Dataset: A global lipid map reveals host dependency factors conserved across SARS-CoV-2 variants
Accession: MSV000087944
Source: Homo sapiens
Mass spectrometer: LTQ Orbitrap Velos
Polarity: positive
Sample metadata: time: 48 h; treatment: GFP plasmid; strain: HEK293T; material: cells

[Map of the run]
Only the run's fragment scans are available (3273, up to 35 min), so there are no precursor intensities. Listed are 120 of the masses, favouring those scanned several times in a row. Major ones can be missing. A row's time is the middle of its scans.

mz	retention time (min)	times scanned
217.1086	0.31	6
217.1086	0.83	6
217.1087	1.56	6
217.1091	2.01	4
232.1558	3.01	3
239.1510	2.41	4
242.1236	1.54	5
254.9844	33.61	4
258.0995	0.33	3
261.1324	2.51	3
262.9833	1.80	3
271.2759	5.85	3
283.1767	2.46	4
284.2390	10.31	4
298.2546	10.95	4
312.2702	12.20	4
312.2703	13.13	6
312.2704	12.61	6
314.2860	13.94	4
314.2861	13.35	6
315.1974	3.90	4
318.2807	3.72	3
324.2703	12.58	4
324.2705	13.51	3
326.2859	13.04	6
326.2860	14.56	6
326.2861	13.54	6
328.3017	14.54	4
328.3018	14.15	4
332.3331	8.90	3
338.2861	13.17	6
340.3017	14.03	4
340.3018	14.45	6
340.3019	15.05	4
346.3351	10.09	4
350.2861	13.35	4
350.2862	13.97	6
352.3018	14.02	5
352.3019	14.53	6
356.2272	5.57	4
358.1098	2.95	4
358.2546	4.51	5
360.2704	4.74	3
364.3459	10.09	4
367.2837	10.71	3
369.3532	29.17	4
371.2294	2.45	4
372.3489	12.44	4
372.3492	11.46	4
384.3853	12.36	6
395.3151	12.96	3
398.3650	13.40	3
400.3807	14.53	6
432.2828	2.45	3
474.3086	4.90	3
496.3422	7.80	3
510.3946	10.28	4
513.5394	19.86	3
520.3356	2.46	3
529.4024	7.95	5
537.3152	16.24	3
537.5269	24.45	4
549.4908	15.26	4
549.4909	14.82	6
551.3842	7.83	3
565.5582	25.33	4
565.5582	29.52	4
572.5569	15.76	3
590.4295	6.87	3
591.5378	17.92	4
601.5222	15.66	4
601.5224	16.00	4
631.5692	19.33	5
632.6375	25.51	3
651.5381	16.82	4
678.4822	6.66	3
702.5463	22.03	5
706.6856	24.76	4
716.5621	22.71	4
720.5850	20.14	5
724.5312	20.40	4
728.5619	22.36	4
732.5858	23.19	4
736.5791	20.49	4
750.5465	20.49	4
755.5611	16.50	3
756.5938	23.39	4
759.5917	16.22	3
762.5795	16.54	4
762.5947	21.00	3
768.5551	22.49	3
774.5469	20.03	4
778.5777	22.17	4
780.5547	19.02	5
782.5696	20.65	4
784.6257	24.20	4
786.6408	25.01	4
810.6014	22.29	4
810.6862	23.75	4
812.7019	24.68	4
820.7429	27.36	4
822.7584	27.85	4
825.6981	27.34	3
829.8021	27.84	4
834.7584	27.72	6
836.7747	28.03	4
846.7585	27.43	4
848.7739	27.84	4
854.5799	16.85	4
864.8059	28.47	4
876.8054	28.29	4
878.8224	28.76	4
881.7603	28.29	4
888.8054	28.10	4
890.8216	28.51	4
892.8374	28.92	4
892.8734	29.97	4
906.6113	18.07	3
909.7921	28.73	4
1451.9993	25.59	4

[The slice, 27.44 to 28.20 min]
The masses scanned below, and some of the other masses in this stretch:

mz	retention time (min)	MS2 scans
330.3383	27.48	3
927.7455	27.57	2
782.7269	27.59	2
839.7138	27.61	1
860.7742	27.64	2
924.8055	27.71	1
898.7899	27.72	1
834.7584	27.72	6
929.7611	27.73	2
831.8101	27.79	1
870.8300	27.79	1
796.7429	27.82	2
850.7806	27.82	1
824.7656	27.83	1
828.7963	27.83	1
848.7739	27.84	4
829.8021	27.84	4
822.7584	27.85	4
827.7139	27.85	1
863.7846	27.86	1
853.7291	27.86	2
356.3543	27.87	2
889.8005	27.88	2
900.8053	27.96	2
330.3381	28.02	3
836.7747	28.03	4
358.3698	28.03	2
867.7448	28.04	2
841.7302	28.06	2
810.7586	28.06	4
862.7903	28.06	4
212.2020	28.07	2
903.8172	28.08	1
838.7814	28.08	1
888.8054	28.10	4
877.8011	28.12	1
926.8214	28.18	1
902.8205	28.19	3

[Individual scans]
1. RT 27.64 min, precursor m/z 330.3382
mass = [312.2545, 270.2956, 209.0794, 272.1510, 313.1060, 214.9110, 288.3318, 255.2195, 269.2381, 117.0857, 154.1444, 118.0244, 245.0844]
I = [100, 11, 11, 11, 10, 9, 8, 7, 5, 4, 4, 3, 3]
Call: Ion formula probably C20H44NO2+. Much of the strong signal is not assigned to this ion.

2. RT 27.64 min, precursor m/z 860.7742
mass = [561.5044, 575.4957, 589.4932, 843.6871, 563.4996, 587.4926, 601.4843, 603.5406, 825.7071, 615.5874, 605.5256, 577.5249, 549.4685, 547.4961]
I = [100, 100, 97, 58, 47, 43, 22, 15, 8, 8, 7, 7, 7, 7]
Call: Ion formula probably C54H102NO6+.

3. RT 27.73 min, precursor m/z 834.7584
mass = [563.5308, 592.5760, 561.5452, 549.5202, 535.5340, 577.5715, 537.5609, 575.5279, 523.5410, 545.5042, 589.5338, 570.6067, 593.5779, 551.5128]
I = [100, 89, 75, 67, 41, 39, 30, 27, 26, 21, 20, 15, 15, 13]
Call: Ion formula probably C52H100NO6+.

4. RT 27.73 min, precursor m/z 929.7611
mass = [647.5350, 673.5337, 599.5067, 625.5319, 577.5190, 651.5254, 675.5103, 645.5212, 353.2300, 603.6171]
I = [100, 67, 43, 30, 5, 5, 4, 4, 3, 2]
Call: Ion formula C59H102NaO6+; adduct and structure open. This scan alone may not settle the call.

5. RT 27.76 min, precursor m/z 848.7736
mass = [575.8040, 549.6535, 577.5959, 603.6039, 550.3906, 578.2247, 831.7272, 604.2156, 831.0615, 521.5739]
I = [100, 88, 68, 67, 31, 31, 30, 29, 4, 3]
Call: Ion formula probably C53H102NO6+.

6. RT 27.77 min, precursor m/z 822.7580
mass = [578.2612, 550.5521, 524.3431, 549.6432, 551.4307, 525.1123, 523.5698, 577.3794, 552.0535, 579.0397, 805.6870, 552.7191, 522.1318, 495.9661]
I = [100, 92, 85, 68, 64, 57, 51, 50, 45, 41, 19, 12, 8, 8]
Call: Ion formula probably C51H100NO6+. Much of the strong signal is not assigned to this ion.

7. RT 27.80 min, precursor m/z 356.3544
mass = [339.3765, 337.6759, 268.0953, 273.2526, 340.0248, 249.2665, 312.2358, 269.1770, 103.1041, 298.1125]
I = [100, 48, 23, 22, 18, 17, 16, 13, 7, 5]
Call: Ion formula probably C22H46NO2+.

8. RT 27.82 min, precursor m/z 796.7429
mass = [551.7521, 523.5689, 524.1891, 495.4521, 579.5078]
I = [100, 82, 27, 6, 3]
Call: Ion formula probably C49H98NO6+. This scan alone may not settle the call. Much of the strong signal is not assigned to this ion.

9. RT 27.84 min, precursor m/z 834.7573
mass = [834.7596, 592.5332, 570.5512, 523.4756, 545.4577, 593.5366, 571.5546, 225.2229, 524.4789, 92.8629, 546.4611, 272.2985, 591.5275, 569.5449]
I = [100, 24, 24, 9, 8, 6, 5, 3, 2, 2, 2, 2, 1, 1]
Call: Ion formula probably C52H100NO6+. This scan alone may not settle the call.

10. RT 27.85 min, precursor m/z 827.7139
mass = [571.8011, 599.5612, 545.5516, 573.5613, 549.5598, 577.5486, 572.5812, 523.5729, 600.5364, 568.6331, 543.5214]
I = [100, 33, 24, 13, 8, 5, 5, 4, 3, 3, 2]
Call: Ion formula C51H96NaO6+; adduct and structure open. This scan alone may not settle the call.

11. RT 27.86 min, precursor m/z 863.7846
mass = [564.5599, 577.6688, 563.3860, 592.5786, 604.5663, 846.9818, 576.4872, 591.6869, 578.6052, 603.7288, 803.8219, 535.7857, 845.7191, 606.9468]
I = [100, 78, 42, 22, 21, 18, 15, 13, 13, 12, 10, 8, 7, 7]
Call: Ion formula probably C53H103N2O6+. This ion alone may not settle the call.

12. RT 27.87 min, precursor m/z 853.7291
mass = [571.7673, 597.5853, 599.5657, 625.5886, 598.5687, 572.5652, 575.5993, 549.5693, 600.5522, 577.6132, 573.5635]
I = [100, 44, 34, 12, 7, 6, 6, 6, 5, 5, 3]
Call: Ion formula C53H98NaO6+; adduct and structure open. This scan alone may not settle the call.

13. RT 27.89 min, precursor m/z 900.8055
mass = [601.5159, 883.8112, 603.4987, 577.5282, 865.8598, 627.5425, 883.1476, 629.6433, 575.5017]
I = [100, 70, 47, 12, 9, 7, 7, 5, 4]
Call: Ion formula C57H106NO6+; adduct and structure open.

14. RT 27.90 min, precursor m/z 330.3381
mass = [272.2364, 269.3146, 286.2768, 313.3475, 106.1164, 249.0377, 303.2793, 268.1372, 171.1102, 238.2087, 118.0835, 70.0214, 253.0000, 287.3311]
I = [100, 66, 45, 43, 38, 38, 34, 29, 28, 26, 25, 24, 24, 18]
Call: Ion formula C20H44NO2+; adduct and structure open. Much of the strong signal is not assigned to this ion.

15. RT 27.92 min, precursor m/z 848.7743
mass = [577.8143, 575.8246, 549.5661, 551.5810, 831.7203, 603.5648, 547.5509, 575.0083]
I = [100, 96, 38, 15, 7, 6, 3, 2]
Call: Ion formula C53H102NO6+; adduct and structure open. This scan alone may not settle the call. Much of the strong signal is not assigned to this ion.

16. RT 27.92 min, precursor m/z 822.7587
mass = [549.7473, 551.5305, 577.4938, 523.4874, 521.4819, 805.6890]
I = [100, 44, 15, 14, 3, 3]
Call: Ion formula probably C51H100NO6+.

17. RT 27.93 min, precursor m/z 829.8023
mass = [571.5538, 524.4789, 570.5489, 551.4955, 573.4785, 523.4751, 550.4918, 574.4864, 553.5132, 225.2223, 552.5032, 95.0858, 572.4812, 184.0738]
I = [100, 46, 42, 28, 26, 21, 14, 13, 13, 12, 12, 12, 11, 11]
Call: Low-mass fragments fit 95.0858 C7H11+. No confident formula. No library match.

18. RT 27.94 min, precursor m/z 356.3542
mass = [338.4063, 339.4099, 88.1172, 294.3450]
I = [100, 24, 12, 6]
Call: Ion formula C22H46NO2+; adduct and structure open. Much of the strong signal is not assigned to this ion.

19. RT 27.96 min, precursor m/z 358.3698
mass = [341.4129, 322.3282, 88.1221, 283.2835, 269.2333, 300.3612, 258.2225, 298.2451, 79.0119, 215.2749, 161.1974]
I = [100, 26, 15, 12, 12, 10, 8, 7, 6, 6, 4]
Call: Ion formula probably C22H48NO2+.

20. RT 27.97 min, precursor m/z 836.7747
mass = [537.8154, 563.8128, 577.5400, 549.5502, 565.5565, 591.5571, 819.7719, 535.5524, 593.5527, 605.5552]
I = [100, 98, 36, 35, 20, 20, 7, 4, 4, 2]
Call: Ion formula probably C52H102NO6+. Much of the strong signal is not assigned to this ion.

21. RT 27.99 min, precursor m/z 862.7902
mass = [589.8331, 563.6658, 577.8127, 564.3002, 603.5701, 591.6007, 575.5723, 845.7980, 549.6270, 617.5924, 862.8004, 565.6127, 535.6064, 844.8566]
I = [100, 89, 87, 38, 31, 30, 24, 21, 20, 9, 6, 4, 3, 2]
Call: Ion formula probably C54H104NO6+. This scan alone may not settle the call. Much of the strong signal is not assigned to this ion.

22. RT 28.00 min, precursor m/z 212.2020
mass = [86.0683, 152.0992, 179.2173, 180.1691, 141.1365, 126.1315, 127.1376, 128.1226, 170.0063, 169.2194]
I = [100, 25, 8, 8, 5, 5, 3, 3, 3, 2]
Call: Ion formula probably C13H26NO+. Much of the strong signal is not assigned to this ion.

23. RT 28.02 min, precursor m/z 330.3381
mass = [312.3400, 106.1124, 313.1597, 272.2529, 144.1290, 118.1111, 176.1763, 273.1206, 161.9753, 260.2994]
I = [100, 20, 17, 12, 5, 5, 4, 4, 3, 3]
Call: Ion formula probably C20H44NO2+. Much of the strong signal is not assigned to this ion.

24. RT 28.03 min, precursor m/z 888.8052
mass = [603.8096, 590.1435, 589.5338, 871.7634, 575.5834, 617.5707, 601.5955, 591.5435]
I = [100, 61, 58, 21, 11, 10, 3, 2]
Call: Ion formula probably C56H106NO6+. Much of the strong signal is not assigned to this ion.

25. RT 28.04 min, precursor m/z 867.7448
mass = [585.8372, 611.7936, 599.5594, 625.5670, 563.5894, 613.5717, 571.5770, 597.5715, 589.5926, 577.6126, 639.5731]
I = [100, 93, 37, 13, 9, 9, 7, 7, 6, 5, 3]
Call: Ion formula C54H100NaO6+; adduct and structure open. This scan alone may not settle the call. Much of the strong signal is not assigned to this ion.

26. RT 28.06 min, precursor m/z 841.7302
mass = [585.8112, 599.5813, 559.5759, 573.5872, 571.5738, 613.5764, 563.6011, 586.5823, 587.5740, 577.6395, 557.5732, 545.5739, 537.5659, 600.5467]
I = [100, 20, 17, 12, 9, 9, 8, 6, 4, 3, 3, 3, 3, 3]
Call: Ion formula C52H98NaO6+; adduct and structure open. This scan alone may not settle the call. Much of the strong signal is not assigned to this ion.

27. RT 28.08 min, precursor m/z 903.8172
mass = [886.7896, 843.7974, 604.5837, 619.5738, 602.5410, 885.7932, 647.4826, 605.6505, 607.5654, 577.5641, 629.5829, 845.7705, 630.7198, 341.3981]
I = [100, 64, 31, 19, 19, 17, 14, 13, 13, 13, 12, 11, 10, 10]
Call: Ion formula probably C56H107N2O6+. (p = 0.59).
Annotated peaks: 843.7974: C54H103N2O4+ (C2H4O2 lost); 886.7896: C56H104NO6+ (NH3 lost)

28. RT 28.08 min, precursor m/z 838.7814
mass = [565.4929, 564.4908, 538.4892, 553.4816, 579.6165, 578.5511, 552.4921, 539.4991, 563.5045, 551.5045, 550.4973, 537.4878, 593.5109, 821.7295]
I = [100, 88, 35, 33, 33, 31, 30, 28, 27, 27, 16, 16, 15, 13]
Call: Ion formula probably C52H102NO6+. The selected precursor is its M+2 isotope peak.

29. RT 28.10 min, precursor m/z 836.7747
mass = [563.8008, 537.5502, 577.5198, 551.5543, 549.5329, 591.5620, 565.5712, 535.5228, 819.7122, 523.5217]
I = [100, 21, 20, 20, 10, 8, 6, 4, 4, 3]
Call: Ion formula probably C52H102NO6+. Much of the strong signal is not assigned to this ion.

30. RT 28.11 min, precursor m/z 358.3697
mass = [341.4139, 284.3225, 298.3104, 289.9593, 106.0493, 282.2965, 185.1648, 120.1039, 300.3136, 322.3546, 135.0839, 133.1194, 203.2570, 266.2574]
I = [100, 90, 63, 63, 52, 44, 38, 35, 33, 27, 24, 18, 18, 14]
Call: Ion formula probably C22H48NO2+.

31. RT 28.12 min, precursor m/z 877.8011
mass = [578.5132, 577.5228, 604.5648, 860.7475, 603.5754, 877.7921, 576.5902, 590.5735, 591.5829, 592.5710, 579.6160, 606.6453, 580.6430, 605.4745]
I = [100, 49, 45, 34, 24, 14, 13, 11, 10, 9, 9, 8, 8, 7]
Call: Ion formula probably C54H105N2O6+. This ion alone may not settle the call.

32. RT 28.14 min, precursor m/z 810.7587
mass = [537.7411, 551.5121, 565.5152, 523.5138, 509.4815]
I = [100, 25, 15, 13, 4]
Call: Ion formula C50H100NO6+; adduct and structure open.

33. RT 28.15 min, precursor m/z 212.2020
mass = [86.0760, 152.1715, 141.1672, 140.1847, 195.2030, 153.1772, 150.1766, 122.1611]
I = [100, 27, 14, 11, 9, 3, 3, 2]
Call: Ion formula probably C13H26NO+. Much of the strong signal is not assigned to this ion.

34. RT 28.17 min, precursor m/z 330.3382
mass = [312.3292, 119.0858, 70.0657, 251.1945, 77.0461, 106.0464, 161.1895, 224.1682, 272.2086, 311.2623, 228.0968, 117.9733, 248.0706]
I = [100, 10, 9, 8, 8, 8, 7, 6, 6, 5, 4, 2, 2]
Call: Ion formula C20H44NO2+; adduct and structure open.

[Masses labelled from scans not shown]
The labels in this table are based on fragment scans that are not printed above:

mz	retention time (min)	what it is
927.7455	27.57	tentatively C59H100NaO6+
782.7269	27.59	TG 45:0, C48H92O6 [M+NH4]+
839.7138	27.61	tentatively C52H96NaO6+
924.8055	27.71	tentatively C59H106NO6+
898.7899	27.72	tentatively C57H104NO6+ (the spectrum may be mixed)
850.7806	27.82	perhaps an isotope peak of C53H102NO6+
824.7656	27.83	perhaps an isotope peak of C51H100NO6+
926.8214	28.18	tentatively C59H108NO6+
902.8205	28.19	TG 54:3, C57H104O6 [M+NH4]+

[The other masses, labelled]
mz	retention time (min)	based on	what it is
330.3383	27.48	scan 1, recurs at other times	tentatively C20H44NO2+ (the spectrum may be mixed) (perhaps background, or a peak's tail)
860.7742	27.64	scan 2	tentatively C54H102NO6+
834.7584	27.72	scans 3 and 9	tentatively C52H100NO6+
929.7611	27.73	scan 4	probably C59H102NaO6+
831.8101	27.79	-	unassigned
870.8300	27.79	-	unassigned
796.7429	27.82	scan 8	tentatively C49H98NO6+ (the spectrum may be mixed)
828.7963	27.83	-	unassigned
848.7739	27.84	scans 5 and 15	tentatively C53H102NO6+
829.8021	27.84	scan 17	unassigned
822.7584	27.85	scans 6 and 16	tentatively C51H100NO6+ (the spectrum may be mixed)
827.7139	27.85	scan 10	probably C51H96NaO6+
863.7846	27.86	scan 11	tentatively C53H103N2O6+
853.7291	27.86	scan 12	probably C53H98NaO6+
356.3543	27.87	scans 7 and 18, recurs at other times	tentatively C22H46NO2+ (perhaps background, or a peak's tail)
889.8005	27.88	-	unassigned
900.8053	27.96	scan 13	probably C57H106NO6+
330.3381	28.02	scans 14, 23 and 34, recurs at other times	probably C20H44NO2+ (the spectrum may be mixed) (perhaps background, or a peak's tail)
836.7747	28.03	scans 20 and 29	tentatively C52H102NO6+ (the spectrum may be mixed)
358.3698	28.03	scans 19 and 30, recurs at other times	tentatively C22H48NO2+ (perhaps background, or a peak's tail)
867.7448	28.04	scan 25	probably C54H100NaO6+ (the spectrum may be mixed)
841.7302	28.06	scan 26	probably C52H98NaO6+ (the spectrum may be mixed)
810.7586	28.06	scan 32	probably C50H100NO6+
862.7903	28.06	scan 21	tentatively C54H104NO6+ (the spectrum may be mixed)
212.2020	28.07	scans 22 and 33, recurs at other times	tentatively C13H26NO+ (the spectrum may be mixed) (perhaps background, or a peak's tail)
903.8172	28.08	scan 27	tentatively C56H107N2O6+
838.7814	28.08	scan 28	perhaps an isotope peak of C52H102NO6+
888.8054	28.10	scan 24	tentatively C56H106NO6+ (the spectrum may be mixed)
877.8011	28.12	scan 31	tentatively C54H105N2O6+